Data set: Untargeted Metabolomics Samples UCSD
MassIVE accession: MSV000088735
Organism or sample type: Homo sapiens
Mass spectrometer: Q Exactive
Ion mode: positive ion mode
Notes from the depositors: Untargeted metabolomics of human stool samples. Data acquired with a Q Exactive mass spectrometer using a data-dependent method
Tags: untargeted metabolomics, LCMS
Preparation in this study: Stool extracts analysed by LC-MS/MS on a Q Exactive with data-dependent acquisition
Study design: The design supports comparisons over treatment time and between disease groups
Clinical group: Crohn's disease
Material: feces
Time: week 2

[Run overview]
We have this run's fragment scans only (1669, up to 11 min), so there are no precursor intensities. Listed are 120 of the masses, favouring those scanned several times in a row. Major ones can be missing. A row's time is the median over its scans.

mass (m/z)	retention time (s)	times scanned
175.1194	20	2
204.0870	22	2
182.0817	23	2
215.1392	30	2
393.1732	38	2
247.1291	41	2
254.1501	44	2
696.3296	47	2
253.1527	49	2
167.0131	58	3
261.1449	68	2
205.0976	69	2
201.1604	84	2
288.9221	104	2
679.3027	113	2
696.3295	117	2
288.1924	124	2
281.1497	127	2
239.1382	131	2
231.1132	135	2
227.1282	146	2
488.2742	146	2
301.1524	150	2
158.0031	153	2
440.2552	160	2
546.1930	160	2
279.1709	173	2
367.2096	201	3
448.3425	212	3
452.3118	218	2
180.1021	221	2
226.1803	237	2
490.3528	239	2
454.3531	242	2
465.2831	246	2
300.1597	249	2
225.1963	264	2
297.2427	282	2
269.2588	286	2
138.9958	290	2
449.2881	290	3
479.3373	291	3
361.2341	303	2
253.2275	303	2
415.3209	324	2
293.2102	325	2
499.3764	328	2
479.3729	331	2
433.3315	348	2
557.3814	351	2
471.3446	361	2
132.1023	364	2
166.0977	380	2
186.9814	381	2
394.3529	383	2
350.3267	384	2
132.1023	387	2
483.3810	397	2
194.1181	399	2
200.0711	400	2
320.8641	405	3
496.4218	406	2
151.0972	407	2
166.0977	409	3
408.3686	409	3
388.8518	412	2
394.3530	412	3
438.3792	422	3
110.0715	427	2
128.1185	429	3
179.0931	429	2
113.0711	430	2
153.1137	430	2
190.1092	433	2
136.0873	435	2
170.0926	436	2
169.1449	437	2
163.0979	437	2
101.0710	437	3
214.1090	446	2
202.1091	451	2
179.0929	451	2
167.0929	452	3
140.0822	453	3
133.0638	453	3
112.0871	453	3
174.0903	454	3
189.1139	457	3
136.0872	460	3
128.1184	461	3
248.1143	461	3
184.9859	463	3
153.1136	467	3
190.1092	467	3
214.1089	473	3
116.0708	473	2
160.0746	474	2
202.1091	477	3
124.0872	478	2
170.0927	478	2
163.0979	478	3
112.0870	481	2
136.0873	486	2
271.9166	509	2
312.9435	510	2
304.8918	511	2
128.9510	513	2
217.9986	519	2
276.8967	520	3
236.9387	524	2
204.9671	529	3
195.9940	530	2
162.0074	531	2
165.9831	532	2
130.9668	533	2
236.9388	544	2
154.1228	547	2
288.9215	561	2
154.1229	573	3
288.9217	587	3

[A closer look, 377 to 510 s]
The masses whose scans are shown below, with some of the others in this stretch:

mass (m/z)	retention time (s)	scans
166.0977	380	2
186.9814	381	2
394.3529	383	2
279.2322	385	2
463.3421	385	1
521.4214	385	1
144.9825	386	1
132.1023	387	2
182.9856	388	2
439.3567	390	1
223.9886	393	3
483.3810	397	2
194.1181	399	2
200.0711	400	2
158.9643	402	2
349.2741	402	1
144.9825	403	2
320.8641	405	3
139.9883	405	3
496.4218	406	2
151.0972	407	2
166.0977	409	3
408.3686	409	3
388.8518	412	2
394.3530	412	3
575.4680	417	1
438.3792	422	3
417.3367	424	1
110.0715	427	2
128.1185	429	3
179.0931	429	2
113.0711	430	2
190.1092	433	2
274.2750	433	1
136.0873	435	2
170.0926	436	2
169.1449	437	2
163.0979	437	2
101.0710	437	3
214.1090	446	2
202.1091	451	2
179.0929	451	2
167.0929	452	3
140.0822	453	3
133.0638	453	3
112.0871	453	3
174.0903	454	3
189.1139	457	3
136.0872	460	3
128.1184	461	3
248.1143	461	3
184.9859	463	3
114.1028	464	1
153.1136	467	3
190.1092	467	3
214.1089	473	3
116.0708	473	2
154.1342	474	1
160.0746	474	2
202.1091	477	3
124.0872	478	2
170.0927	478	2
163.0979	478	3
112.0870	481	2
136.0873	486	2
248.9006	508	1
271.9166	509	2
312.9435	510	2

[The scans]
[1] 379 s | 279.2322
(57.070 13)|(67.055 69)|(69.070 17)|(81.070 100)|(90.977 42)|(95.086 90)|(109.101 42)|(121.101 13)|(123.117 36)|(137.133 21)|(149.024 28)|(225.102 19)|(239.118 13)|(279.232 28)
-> A weak lead: FA 18:2;O, C18H32O3, [M+H-H2O]+. (p = 0.65).
Fragment ions:
279.232 C18H31O2+ precursor
137.133 C10H17+ (loss of C8H14O2)
123.117 C9H15+ (loss of C9H16O2)
121.101 C9H13+ (loss of C9H18O2)
109.101 C8H13+ (loss of C10H18O2)
95.086 C7H11+ (loss of C11H20O2)
81.070 C6H9+ (loss of C12H22O2)
69.070 C5H9+
67.055 C5H7+
57.070 C4H9+

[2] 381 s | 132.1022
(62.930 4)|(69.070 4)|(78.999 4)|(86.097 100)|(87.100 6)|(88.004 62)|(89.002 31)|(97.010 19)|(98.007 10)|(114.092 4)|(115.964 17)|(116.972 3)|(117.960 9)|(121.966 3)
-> C6H14NO2+; most likely C6H13NO2 as [M+H]+. No structure assigned. Much of the strong signal is not assigned to this ion.

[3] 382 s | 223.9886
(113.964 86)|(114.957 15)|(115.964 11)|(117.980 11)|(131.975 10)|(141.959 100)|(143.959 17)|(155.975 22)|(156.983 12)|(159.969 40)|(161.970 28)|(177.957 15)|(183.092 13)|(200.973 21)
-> Likely inorganic or metal-containing ion. (p = 0.80)

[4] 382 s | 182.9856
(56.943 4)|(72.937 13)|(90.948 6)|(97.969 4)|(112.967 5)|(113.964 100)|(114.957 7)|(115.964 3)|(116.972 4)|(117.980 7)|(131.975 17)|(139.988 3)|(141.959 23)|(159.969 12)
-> Likely inorganic or metal-containing ion. (p = 0.80)

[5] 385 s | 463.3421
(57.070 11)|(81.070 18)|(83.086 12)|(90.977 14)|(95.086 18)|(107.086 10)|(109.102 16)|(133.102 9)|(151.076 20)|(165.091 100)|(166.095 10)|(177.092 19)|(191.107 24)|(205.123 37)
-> C28H47O5+; most likely C28H46O5 as [M+H]+. No structure assigned. (p = 0.82).
Fragment ions:
205.123 C13H17O2+
191.107 C12H15O2+
177.092 C11H13O2+
165.091 C10H13O2+
151.076 C9H11O2+
133.102 C10H13+
109.102 C8H13+
107.086 C8H11+
95.086 C7H11+
83.086 C6H11+
81.070 C6H9+
57.070 C4H9+

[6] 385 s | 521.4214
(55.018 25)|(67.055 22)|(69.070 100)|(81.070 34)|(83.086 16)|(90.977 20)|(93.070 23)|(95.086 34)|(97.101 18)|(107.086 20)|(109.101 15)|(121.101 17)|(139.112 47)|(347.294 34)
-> The ion is C32H57O5+. (p = 0.93).
Fragment ions:
347.294 C23H39O2+ (loss of C9H18O3)
139.112 C9H15O+
121.101 C9H13+
109.101 C8H13+
107.086 C8H11+
97.101 C7H13+
95.086 C7H11+
93.070 C7H9+
83.086 C6H11+
81.070 C6H9+
69.070 C5H9+
67.055 C5H7+
55.018 C3H3O+

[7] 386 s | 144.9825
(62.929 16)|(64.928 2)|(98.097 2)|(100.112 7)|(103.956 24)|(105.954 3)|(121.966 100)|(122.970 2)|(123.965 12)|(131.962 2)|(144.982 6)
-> Likely inorganic or metal-containing ion. (p = 0.80)

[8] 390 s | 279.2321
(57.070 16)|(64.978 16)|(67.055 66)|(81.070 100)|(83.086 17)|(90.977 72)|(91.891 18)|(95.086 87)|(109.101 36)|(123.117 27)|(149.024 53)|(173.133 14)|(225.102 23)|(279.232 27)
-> A weak lead: FA 18:2;O, C18H32O3, [M+H-H2O]+. (p = 0.65).
Fragment ions:
279.232 C18H31O2+ precursor
123.117 C9H15+ (loss of C9H16O2)
109.101 C8H13+ (loss of C10H18O2)
95.086 C7H11+ (loss of C11H20O2)
83.086 C6H11+ (loss of C12H20O2)
81.070 C6H9+ (loss of C12H22O2)
67.055 C5H7+
57.070 C4H9+

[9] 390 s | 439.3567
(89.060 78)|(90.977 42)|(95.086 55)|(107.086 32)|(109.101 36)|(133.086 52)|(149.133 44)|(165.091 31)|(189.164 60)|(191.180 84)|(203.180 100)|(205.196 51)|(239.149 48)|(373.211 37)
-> The ion is C30H47O2+. (p = 1.00). Likely class: Prenol lipids.
Fragment ions:
205.196 C15H25+
203.180 C15H23+
191.180 C14H23+
189.164 C14H21+
165.091 C10H13O2+
149.133 C11H17+
109.101 C8H13+
107.086 C8H11+
95.086 C7H11+

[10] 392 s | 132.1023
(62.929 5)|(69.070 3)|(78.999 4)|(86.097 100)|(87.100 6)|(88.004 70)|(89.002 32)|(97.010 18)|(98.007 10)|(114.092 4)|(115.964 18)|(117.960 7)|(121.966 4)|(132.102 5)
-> C6H14NO2+; most likely C6H13NO2 as [M+H]+. No structure assigned. Much of the strong signal is not assigned to this ion.

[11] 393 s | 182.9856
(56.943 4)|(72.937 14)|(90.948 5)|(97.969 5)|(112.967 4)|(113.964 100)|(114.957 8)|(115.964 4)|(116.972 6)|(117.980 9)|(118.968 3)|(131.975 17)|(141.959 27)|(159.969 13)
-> Likely inorganic or metal-containing ion. (p = 0.80)

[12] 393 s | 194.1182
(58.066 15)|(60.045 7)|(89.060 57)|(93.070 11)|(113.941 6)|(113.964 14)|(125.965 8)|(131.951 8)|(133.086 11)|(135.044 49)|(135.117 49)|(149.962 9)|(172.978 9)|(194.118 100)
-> Tentative composition C11H16NO2+. (p = 0.80).
Fragment ions:
194.118 C11H16NO2+ precursor
135.117 C10H15+ (loss of CHNO2)
135.044 C8H7O2+ (loss of C3H9N)
93.070 C7H9+ (loss of C4H7NO2)
60.045 C2H6NO+ (loss of C9H10O)
58.066 C3H8N+ (loss of C8H8O2)

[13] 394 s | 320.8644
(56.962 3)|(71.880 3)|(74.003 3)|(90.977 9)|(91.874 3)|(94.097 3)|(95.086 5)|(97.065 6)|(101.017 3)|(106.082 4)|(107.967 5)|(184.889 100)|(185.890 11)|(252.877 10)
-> Likely inorganic or metal-containing ion. (p = 0.80)

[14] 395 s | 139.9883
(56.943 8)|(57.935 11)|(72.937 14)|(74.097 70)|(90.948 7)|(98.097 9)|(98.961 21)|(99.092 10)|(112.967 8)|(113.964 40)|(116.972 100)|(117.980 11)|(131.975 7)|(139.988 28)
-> Likely inorganic or metal-containing ion. (p = 0.80)

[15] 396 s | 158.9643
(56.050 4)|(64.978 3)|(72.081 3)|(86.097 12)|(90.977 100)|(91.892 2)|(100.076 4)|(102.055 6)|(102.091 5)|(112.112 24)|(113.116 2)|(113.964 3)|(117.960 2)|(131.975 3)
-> Likely salt cluster ion. A better scan would help confirm this. (p = 0.78)

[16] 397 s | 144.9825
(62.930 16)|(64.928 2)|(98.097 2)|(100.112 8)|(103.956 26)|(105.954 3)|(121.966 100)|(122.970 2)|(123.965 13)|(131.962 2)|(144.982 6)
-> Likely inorganic or metal-containing ion. (p = 0.80)

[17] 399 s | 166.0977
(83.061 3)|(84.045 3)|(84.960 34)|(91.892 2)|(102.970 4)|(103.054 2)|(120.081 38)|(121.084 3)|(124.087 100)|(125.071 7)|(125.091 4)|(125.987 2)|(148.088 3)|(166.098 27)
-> C8H12N3O+; most likely C8H11N3O as [M+H]+. No structure assigned. (p = 0.76).
Fragment ions:
166.098 C8H12N3O+ precursor
125.071 C6H9N2O+ (loss of C2H3N)
124.087 C6H10N3+ (loss of C2H2O)

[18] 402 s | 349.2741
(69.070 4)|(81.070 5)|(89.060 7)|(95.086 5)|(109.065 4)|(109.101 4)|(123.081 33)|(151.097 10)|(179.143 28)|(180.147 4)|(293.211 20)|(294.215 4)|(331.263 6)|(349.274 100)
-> The ion is C22H37O3+. (p = 1.00).
Fragment ions:
349.274 C22H37O3+ precursor
331.263 C22H35O2+ (loss of H2O)
293.211 C18H29O3+ (loss of C4H8)
179.143 C12H19O+ (loss of C10H18O2)
123.081 C8H11O+
109.101 C8H13+
109.065 C7H9O+
95.086 C7H11+
81.070 C6H9+
69.070 C5H9+

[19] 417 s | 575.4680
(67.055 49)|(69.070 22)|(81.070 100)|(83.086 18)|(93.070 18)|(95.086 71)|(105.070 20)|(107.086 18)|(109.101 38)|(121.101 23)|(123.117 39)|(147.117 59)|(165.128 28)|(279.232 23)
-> Tentative composition C36H63O5+. (p = 0.86).
Fragment ions:
279.232 C18H31O2+
165.128 C11H17O+
147.117 C11H15+
123.117 C9H15+
121.101 C9H13+
109.101 C8H13+
107.086 C8H11+
105.070 C8H9+
95.086 C7H11+
93.070 C7H9+
83.086 C6H11+
81.070 C6H9+
69.070 C5H9+
67.055 C5H7+

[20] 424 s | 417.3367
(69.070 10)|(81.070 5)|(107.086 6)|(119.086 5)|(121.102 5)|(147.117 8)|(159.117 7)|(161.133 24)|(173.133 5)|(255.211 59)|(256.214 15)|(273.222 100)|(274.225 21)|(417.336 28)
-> [M+H]+ of C27H44O3. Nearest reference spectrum Tigogenin, CC1CCC2(OC1)OC1CC3C4CCC5CC(O)CCC5(C)C4CCC3(C)C1C2C; the fit is partial, so an isomer is as likely. Belongs to Prenol lipids.
Fragment ions:
417.336 C27H45O3+ precursor
273.222 C19H29O+ (loss of C8H16O2)
255.211 C19H27+ (loss of C8H18O3)
173.133 C13H17+
161.133 C12H17+
159.117 C12H15+
147.117 C11H15+
121.102 C9H13+
81.070 C6H9+
69.070 C5H9+

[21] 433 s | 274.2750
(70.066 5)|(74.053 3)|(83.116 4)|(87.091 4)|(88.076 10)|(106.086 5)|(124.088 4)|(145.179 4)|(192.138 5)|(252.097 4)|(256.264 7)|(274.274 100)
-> C16H36NO2+; most likely C16H35NO2 as [M+H]+. No structure assigned.

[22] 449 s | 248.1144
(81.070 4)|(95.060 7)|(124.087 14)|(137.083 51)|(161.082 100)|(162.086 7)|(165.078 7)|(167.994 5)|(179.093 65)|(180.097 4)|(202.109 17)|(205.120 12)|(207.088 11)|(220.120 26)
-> Tentative composition C11H14N5O2+. (p = 0.61).
Fragment ions:
220.120 C10H14N5O+ (loss of CO)
207.088 C9H11N4O2+ (loss of C2H3N)
202.109 C10H12N5+ (loss of CH2O2)
179.093 C8H11N4O+ (loss of C3H3NO)
165.078 C7H9N4O+ (loss of C4H5NO)
161.082 C8H9N4+ (loss of C3H5NO2)
137.083 C6H9N4+ (loss of C5H5NO2)
124.087 C6H10N3+ (loss of C5H4N2O2)
95.060 C5H7N2+ (loss of C6H7N3O2)

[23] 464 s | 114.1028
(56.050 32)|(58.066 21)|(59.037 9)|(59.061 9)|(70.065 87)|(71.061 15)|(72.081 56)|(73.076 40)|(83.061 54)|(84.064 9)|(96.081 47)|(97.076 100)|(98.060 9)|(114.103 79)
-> The ion is C5H12N3+. (p = 1.00).
Fragment ions:
114.103 C5H12N3+ precursor
97.076 C5H9N2+ (loss of NH3)
83.061 C4H7N2+ (loss of CH5N)
73.076 C3H9N2+ (loss of C2H3N)
72.081 C4H10N+ (loss of CH2N2)
71.061 C3H7N2+ (loss of C2H5N)
70.065 C4H8N+ (loss of CH4N2)
59.061 C2H7N2+ (loss of C3H5N)
58.066 C3H8N+ (loss of C2H4N2)
56.050 C3H6N+ (loss of C2H6N2)

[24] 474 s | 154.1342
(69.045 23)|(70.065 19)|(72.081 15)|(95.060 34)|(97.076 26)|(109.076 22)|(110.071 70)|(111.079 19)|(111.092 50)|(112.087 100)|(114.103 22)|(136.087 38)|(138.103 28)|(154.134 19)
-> C8H16N3+; most likely C8H15N3 as [M+H]+. No structure assigned. (p = 0.84).
Fragment ions:
154.134 C8H16N3+ precursor
138.103 C7H12N3+ (loss of CH4)
114.103 C5H12N3+ (loss of C3H4)
112.087 C5H10N3+ (loss of C3H6)
111.092 C6H11N2+ (loss of C2H5N)
110.071 C5H8N3+ (loss of C3H8)
109.076 C6H9N2+ (loss of C2H7N)
97.076 C5H9N2+ (loss of C3H7N)
95.060 C5H7N2+ (loss of C3H9N)
72.081 C4H10N+ (loss of C4H6N2)
70.065 C4H8N+ (loss of C4H8N2)
69.045 C3H5N2+ (loss of C5H11N)

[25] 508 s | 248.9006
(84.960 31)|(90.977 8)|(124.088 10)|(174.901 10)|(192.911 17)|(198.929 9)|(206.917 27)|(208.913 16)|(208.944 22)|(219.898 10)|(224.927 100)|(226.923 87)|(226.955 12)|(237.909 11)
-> Likely inorganic or metal-containing ion. (p = 0.80)

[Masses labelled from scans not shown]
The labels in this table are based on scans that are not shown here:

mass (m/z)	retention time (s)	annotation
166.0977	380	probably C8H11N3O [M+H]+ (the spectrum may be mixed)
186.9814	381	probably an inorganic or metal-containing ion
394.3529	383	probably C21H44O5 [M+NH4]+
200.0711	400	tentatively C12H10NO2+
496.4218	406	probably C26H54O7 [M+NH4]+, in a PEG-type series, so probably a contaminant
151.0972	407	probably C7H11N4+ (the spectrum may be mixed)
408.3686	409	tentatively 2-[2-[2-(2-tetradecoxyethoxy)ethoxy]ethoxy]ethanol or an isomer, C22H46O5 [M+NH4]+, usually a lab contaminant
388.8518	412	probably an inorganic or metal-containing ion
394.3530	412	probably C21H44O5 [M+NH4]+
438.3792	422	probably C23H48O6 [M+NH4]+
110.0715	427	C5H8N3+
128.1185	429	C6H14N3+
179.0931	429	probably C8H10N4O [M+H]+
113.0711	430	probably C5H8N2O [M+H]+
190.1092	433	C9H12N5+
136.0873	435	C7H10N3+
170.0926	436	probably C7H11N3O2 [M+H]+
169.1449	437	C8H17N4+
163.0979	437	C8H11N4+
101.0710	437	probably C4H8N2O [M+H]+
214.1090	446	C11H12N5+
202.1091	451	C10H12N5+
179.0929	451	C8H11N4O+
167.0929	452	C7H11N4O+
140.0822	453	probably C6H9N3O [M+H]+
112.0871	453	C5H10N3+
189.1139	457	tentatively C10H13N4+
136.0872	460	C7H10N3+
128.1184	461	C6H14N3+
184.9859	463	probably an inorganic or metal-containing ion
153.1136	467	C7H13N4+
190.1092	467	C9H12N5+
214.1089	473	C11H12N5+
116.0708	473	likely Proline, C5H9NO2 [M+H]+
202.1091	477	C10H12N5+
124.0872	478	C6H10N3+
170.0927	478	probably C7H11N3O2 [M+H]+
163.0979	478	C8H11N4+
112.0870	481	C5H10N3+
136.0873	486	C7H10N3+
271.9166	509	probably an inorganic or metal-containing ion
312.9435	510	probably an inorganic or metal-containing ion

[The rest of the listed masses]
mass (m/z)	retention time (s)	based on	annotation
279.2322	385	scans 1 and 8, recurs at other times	tentatively FA 18:2;O, C18H32O3 [M+H-H2O]+ (perhaps background, or a peak's tail)
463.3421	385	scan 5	probably C28H46O5 [M+H]+
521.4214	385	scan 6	C32H57O5+
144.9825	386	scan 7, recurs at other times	probably an inorganic or metal-containing ion (perhaps background, or a peak's tail)
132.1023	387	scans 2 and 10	probably C6H13NO2 [M+H]+ (the spectrum may be mixed)
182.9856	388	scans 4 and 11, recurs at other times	probably an inorganic or metal-containing ion (perhaps background, or a peak's tail)
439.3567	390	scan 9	C30H47O2+
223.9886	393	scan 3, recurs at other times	probably an inorganic or metal-containing ion (perhaps background, or a peak's tail)
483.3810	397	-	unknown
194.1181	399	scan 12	tentatively C11H16NO2+
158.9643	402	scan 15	probably a salt cluster ion
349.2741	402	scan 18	C22H37O3+
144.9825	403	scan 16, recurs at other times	probably an inorganic or metal-containing ion (perhaps background, or a peak's tail)
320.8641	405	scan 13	probably an inorganic or metal-containing ion
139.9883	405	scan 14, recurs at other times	probably an inorganic or metal-containing ion (perhaps background, or a peak's tail)
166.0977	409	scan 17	probably C8H11N3O [M+H]+
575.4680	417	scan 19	tentatively C36H63O5+
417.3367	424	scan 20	tentatively Tigogenin or an isomer, C27H44O3 [M+H]+
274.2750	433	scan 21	probably C16H35NO2 [M+H]+
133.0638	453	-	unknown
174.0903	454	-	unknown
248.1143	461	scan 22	tentatively C11H14N5O2+
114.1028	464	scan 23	C5H12N3+
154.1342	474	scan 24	probably C8H15N3 [M+H]+
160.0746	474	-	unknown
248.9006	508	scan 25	probably an inorganic or metal-containing ion